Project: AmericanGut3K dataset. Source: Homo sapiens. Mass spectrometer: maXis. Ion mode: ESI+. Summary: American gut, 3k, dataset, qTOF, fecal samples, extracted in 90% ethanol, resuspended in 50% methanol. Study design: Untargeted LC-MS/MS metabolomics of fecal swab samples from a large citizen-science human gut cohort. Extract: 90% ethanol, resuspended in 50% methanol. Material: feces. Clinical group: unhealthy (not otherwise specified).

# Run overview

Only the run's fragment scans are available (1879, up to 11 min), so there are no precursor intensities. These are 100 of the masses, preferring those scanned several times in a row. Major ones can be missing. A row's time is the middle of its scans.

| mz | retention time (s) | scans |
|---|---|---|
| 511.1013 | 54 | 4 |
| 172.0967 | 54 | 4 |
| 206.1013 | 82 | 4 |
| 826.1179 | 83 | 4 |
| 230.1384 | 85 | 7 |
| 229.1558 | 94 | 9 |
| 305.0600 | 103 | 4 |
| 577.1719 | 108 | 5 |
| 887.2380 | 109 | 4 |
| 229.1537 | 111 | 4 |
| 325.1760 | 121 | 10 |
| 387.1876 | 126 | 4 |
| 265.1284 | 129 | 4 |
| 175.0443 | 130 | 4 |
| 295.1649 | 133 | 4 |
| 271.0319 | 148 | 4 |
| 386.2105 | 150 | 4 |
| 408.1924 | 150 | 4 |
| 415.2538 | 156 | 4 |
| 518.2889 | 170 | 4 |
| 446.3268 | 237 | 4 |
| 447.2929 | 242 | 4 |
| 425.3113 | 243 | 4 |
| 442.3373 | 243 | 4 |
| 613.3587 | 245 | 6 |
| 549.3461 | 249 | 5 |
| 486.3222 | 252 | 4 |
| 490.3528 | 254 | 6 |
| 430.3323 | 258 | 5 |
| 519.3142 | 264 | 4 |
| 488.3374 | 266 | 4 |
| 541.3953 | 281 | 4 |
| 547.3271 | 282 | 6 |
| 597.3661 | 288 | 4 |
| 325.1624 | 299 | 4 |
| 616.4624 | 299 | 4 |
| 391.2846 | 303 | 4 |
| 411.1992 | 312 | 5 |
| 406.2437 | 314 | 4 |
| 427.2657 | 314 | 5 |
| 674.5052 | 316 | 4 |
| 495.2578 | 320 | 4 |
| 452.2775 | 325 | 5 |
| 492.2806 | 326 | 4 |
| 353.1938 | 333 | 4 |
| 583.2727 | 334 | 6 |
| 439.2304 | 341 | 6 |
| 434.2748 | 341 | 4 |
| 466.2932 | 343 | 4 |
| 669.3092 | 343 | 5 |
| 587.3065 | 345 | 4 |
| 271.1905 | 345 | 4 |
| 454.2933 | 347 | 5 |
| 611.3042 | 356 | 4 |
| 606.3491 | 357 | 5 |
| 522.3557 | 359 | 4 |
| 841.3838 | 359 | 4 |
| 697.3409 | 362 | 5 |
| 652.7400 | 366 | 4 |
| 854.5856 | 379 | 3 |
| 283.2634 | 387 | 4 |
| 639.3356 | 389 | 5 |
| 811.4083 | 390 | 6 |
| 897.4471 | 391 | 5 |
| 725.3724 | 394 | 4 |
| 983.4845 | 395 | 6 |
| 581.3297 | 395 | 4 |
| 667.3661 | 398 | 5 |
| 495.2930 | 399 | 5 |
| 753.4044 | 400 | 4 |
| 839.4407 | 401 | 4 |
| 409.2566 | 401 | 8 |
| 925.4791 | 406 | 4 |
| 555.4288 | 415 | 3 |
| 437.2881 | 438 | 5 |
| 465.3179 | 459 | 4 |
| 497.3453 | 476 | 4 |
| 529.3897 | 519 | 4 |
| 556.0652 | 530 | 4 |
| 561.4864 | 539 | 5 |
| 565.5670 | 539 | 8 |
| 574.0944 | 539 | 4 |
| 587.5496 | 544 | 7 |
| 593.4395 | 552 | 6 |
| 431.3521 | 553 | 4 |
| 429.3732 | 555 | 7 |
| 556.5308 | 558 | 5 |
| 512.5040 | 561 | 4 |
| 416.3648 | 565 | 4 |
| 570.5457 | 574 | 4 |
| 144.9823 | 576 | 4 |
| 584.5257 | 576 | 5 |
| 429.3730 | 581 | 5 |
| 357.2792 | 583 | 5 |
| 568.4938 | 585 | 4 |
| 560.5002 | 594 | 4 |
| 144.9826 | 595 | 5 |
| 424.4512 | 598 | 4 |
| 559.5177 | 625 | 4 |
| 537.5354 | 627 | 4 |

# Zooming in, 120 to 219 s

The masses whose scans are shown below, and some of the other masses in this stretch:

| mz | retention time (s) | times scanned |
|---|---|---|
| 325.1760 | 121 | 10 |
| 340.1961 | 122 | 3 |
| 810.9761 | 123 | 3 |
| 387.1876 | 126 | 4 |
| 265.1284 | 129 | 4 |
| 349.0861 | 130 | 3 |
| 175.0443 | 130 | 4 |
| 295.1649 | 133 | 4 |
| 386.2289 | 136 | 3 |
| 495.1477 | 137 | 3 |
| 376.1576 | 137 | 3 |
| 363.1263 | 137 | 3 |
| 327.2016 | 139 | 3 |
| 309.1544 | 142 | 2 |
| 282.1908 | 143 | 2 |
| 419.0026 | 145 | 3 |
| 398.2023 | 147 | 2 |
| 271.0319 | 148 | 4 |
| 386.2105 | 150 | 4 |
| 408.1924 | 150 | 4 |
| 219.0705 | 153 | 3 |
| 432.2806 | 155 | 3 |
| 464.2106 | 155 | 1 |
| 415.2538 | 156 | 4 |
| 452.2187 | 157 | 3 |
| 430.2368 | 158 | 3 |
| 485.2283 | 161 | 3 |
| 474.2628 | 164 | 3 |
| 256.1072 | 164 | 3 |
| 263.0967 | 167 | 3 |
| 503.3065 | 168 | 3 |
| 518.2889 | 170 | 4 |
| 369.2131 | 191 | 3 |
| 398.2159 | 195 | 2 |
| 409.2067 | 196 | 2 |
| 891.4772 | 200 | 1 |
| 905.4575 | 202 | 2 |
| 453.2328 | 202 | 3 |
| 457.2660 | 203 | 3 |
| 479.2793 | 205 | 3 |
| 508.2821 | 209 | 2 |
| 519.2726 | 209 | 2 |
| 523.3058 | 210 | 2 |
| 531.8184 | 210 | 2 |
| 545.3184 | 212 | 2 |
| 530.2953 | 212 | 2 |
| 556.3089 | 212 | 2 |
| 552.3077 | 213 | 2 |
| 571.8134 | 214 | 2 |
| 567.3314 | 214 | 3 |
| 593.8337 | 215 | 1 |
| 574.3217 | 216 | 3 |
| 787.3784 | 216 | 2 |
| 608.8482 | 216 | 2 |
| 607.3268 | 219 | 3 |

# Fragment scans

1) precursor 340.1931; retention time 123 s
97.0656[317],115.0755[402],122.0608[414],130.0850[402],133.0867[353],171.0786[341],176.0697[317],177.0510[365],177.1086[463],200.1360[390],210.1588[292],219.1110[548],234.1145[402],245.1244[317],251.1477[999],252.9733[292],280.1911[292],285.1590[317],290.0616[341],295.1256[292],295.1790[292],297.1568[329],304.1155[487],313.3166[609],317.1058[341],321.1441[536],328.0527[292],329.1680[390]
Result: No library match. Formula: undetermined. Fragments with one fitting formula: 122.0608 C7H8NO+, 115.0755 C6H11O2+, 97.0656 C6H9O+.

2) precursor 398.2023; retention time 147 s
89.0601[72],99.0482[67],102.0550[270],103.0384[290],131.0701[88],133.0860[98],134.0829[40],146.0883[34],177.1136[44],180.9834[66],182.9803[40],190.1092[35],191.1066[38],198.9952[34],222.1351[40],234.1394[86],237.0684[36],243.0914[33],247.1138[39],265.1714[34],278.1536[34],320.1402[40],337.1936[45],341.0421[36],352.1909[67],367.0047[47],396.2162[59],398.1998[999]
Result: Tentative composition C16H32NO10+.

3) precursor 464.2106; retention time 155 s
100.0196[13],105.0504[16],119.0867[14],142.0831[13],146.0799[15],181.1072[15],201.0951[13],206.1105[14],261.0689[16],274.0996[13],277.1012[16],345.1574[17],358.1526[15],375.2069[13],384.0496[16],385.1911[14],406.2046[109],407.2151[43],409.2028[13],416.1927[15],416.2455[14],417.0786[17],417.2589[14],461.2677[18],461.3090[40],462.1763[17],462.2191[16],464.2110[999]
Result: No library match. Formula: undetermined. Fragments with one fitting formula: 146.0799 C6H12NO3+.

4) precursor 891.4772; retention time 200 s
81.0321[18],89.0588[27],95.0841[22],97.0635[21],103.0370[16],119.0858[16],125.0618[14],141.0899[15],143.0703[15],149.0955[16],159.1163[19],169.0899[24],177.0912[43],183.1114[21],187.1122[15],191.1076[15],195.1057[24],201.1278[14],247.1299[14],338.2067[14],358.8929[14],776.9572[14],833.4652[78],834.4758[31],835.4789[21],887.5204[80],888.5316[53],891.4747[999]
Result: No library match. Formula: undetermined. Fragments with one fitting formula: 159.1163 C12H15+, 143.0703 C7H11O3+, 119.0858 C9H11+, 89.0588 C4H9O2+. Possible markers: 89.0588 (polyethylene glycol unit).

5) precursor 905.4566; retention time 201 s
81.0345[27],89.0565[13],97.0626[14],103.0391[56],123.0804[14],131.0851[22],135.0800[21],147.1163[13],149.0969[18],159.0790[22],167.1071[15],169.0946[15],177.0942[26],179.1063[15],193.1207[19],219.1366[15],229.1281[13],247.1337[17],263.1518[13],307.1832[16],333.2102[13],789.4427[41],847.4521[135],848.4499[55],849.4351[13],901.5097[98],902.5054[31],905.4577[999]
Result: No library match. Formula: undetermined. Fragments with one fitting formula: 167.1071 C10H15O2+, 147.1163 C11H15+, 131.0851 C10H11+, 103.0391 C4H7O3+.

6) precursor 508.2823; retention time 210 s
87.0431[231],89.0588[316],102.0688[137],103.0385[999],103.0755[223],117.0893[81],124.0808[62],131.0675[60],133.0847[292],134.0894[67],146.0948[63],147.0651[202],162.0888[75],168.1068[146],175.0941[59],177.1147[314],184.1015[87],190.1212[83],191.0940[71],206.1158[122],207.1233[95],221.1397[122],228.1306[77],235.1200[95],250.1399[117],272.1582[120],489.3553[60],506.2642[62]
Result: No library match. Formula: undetermined. Fragments with one fitting formula: 103.0755 C5H11O2+, 103.0385 C4H7O3+, 89.0588 C4H9O2+, 87.0431 C4H7O2+. Possible markers: 89.0588 (polyethylene glycol unit).

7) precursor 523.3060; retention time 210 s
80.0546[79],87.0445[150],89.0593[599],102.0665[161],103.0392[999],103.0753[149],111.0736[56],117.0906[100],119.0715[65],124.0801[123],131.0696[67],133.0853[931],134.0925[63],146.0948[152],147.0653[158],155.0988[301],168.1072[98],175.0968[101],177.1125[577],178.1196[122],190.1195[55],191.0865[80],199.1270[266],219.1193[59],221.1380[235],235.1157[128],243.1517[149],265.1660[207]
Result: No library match. Formula: undetermined. Fragments with one fitting formula: 103.0392 C4H7O3+, 89.0593 C4H9O2+, 87.0445 C4H7O2+. Possible markers: 89.0593 (polyethylene glycol unit).

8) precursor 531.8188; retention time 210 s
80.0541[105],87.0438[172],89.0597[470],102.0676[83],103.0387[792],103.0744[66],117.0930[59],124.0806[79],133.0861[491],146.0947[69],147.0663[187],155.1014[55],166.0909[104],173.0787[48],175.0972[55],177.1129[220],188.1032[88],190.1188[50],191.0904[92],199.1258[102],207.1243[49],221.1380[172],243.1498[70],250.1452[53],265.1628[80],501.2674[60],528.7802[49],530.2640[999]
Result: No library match. Formula: undetermined. Fragments with one fitting formula: 103.0387 C4H7O3+, 89.0597 C4H9O2+, 87.0438 C4H7O2+. Possible markers: 89.0597 (polyethylene glycol unit).

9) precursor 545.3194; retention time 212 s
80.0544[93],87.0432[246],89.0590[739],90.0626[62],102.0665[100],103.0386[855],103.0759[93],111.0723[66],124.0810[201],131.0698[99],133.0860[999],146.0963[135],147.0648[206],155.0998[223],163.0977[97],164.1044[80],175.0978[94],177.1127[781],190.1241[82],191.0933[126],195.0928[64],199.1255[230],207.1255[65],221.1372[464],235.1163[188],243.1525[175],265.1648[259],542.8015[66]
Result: Tentative composition C24H49O13+. This scan alone may not settle the call.
Annotated peaks: 87.0432 C4H7O2+ | 89.0590 C4H9O2+ | 103.0386 C4H7O3+ | 103.0759 C5H11O2+ | 131.0698 C6H11O3+ | 147.0648 C6H11O4+ | 177.1127 C8H17O4+ | 221.1372 C10H21O5+ | 235.1163 C10H19O6+ | 265.1648 C12H25O6+

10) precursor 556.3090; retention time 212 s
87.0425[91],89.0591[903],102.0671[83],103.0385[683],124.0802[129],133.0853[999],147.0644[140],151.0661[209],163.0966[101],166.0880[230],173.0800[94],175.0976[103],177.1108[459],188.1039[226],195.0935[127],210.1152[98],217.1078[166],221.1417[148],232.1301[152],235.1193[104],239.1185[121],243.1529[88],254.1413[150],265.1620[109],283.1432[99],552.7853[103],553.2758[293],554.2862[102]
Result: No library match. Formula: undetermined. Fragments with one fitting formula: 103.0385 C4H7O3+, 89.0591 C4H9O2+. Possible markers: 89.0591 (polyethylene glycol unit).

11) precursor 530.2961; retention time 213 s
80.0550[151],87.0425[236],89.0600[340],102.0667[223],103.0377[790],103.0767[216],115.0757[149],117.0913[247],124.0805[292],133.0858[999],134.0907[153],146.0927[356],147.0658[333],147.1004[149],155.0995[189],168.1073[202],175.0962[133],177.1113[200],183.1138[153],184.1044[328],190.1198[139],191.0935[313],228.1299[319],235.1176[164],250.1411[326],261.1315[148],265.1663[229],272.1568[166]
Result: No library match. Formula: undetermined. Fragments with one fitting formula: 117.0913 C6H13O2+, 115.0757 C6H11O2+, 103.0377 C4H7O3+, 89.0600 C4H9O2+. Possible markers: 89.0600 (polyethylene glycol unit).

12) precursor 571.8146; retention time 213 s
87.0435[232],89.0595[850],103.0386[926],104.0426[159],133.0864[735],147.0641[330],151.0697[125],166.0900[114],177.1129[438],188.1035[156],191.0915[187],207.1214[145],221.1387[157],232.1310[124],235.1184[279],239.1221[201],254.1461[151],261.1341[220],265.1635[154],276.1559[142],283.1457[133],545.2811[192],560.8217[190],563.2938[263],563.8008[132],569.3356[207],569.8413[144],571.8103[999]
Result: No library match. Formula: undetermined. Fragments with one fitting formula: 103.0386 C4H7O3+, 89.0595 C4H9O2+, 87.0435 C4H7O2+. Possible markers: 89.0595 (polyethylene glycol unit).

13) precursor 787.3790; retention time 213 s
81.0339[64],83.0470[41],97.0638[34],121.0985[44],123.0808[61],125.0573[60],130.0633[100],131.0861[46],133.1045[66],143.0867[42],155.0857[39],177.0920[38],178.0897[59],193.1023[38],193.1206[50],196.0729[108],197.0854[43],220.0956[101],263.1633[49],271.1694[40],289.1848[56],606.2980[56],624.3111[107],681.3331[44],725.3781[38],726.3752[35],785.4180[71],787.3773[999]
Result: Likely formula C40H50N8O9 ([M+H]+, ion C40H51N8O9+). This scan alone may not settle the call.
Annotated peaks: 81.0339 C5H5O+ | 97.0638 C6H9O+ | 123.0808 C8H11O+ | 131.0861 C10H11+ | 155.0857 C12H11+ | 193.1206 C10H15N3O+• | 220.0956 C12H14NO3+ | 263.1633 C16H23O3+ | 271.1694 C18H23O2+ | 624.3111 C31H42N7O7+ | 681.3331 C33H45N8O8+ | 725.3781 C39H49N8O6+ loss of CH2O3 | 787.3773 precursor
Candidates for C40H50N8O9 [M+H]+, with the chance of each: Kasumigamide, NC(N)=NCCCC(NC(=O)CC(O)C(Cc1c[nH]c2ccccc12)NC(=O)CCNC(=O)C(O)Cc1ccccc1)C(=O)NC(C(=O)O)C(O)c1ccccc1 0.28 | none of these 0.72

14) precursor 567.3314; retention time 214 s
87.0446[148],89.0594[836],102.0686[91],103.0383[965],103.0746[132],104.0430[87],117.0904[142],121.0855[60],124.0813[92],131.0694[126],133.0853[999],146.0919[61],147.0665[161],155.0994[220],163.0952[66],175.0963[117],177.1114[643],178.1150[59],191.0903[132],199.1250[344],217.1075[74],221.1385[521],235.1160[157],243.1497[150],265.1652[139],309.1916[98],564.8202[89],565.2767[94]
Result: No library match. Formula: undetermined. Fragments with one fitting formula: 121.0855 C5H13O3+, 103.0383 C4H7O3+, 89.0594 C4H9O2+, 87.0446 C4H7O2+. Possible markers: 89.0594 (polyethylene glycol unit).

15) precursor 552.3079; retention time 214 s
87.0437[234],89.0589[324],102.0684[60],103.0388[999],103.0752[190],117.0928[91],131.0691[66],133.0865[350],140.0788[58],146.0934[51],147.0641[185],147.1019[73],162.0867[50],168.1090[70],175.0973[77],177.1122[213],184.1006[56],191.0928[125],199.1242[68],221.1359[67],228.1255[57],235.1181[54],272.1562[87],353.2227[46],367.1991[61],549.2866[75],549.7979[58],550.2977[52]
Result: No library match. Formula: undetermined. Fragments with one fitting formula: 147.1019 C7H15O3+, 103.0388 C4H7O3+, 89.0589 C4H9O2+, 87.0437 C4H7O2+. Possible markers: 89.0589 (polyethylene glycol unit).

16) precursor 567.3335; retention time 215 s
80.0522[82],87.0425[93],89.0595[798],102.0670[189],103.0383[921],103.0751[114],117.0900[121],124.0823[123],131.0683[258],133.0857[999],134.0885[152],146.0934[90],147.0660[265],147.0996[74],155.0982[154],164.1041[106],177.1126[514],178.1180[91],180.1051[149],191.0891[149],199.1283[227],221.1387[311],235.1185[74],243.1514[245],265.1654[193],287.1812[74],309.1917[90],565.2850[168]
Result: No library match. Formula: undetermined. Fragments with one fitting formula: 103.0383 C4H7O3+, 89.0595 C4H9O2+. Possible markers: 89.0595 (polyethylene glycol unit).

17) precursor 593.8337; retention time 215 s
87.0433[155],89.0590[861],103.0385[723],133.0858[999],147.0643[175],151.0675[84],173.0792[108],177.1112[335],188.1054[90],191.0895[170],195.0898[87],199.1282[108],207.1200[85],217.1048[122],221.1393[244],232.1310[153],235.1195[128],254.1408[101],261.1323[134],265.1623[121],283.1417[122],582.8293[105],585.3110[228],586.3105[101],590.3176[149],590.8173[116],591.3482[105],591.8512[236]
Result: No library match. Formula: undetermined. Fragments with one fitting formula: 103.0385 C4H7O3+, 89.0590 C4H9O2+, 87.0433 C4H7O2+. Possible markers: 89.0590 (polyethylene glycol unit).

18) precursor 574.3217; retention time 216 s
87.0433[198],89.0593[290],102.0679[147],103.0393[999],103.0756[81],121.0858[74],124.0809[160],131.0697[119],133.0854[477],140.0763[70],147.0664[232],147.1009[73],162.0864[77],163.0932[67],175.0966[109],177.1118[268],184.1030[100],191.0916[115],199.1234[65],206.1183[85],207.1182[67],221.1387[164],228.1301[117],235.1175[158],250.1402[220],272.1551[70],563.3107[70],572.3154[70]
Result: Tentative composition C28H48NO11+. This spectrum alone may not be enough to confirm it.
Annotated peaks: 87.0433 C4H7O2+ | 89.0593 C4H9O2+ | 103.0393 C4H7O3+ | 103.0756 C5H11O2+ | 121.0858 C5H13O3+ | 131.0697 C6H11O3+ | 147.1009 C7H15O3+ | 175.0966 C8H15O4+ | 177.1118 C8H17O4+ | 191.0916 C8H15O5+ | 206.1183 C12H16NO2+ | 221.1387 C10H21O5+ | 235.1175 C10H19O6+

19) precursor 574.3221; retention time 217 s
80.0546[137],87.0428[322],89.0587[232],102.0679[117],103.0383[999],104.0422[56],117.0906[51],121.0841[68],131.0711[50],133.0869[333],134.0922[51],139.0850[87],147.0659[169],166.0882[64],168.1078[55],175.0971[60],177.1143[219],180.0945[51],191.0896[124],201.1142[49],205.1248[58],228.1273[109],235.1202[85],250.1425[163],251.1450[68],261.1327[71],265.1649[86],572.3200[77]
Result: Tentative composition C28H48NO11+. This spectrum alone may not be enough to confirm it.
Annotated peaks: 89.0587 C4H9O2+ | 103.0383 C4H7O3+ | 117.0906 C6H13O2+ | 147.0659 C6H11O4+ | 175.0971 C8H15O4+ | 177.1143 C11H15NO+• | 250.1425 C14H20NO3+ | 261.1327 C12H21O6+ | 265.1649 C12H25O6+

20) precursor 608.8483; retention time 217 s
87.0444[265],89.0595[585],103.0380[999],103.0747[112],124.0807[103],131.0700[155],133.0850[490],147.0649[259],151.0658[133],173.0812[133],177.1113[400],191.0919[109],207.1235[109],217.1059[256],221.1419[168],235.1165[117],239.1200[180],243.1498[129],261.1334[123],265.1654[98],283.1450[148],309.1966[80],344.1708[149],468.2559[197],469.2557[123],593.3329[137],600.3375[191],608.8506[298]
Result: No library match. Formula: undetermined. Fragments with one fitting formula: 103.0380 C4H7O3+, 89.0595 C4H9O2+, 87.0444 C4H7O2+. Possible markers: 89.0595 (polyethylene glycol unit).

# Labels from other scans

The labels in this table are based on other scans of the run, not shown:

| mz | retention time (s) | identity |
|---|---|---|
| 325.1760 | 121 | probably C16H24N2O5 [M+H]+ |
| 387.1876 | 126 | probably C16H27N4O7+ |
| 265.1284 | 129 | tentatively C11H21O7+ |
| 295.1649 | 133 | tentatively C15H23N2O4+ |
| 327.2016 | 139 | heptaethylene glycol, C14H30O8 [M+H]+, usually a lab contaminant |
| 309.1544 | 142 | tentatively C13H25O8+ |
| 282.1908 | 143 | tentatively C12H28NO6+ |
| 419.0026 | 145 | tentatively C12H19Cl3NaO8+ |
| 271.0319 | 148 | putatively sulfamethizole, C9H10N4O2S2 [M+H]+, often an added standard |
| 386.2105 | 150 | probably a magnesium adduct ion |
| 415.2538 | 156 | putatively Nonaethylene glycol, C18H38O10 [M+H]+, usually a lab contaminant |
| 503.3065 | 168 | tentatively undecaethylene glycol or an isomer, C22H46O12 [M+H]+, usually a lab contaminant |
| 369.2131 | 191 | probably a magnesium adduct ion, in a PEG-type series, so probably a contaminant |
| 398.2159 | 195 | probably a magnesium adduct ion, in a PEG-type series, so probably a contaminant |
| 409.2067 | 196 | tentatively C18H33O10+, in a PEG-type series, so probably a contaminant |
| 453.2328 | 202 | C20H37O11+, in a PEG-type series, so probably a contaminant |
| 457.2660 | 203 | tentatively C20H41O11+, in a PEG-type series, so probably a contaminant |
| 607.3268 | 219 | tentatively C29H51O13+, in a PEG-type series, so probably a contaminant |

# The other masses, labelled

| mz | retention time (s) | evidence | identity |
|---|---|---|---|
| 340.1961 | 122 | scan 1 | unassigned |
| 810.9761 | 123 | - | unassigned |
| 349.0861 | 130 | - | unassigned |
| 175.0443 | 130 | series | probably an ethoxylated polymer, in a series with steps of C2H4O |
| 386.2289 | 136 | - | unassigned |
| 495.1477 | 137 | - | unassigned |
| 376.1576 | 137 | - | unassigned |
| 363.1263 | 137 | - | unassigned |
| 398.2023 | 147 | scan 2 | tentatively C16H32NO10+ |
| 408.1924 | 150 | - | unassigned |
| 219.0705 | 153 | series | probably an ethoxylated polymer, in a series with steps of C2H4O |
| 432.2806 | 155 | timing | probably [M+NH4]+ of the molecule that gives 415.2538 (putatively Nonaethylene glycol), usually a lab contaminant |
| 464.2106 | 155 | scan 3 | unassigned |
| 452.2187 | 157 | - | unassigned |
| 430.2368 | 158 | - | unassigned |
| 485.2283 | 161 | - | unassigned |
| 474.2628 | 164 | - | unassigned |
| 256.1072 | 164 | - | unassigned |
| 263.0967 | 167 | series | probably an ethoxylated polymer, in a series with steps of C2H4O |
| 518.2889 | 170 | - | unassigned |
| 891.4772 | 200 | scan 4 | unassigned |
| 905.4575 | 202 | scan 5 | unassigned |
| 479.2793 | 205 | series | probably an ethoxylated polymer, in a series with steps of C2H4O |
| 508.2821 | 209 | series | probably an ethoxylated polymer, in a series with steps of C2H4O |
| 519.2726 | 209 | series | probably an ethoxylated polymer, in a series with steps of C2H4O |
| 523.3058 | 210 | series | probably an ethoxylated polymer, in a series with steps of C2H4O |
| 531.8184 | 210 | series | probably an ethoxylated polymer, in a series with steps of C2H4O |
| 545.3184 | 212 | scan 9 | tentatively C24H49O13+, in a PEG-type series, so probably a contaminant |
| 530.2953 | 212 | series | probably an ethoxylated polymer, in a series with steps of C2H4O |
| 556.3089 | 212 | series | probably an ethoxylated polymer, in a series with steps of C2H4O |
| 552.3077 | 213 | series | probably an ethoxylated polymer, in a series with steps of C2H4O |
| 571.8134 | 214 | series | probably an ethoxylated polymer, in a series with steps of C2H4O |
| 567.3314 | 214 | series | probably an ethoxylated polymer, in a series with steps of C2H4O |
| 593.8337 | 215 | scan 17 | unassigned |
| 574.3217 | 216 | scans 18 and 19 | tentatively C28H48NO11+, in a PEG-type series, so probably a contaminant |
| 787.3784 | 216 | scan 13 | probably C40H50N8O9 [M+H]+ |
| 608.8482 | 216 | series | probably an ethoxylated polymer, in a series with steps of C2H4O |

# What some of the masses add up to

- At 156 s, 2 masses probably come from one molecule, putatively Nonaethylene glycol (C18H38O10), usually a lab contaminant: 415.2538 [M+H]+ and 432.2806 [M+NH4]+.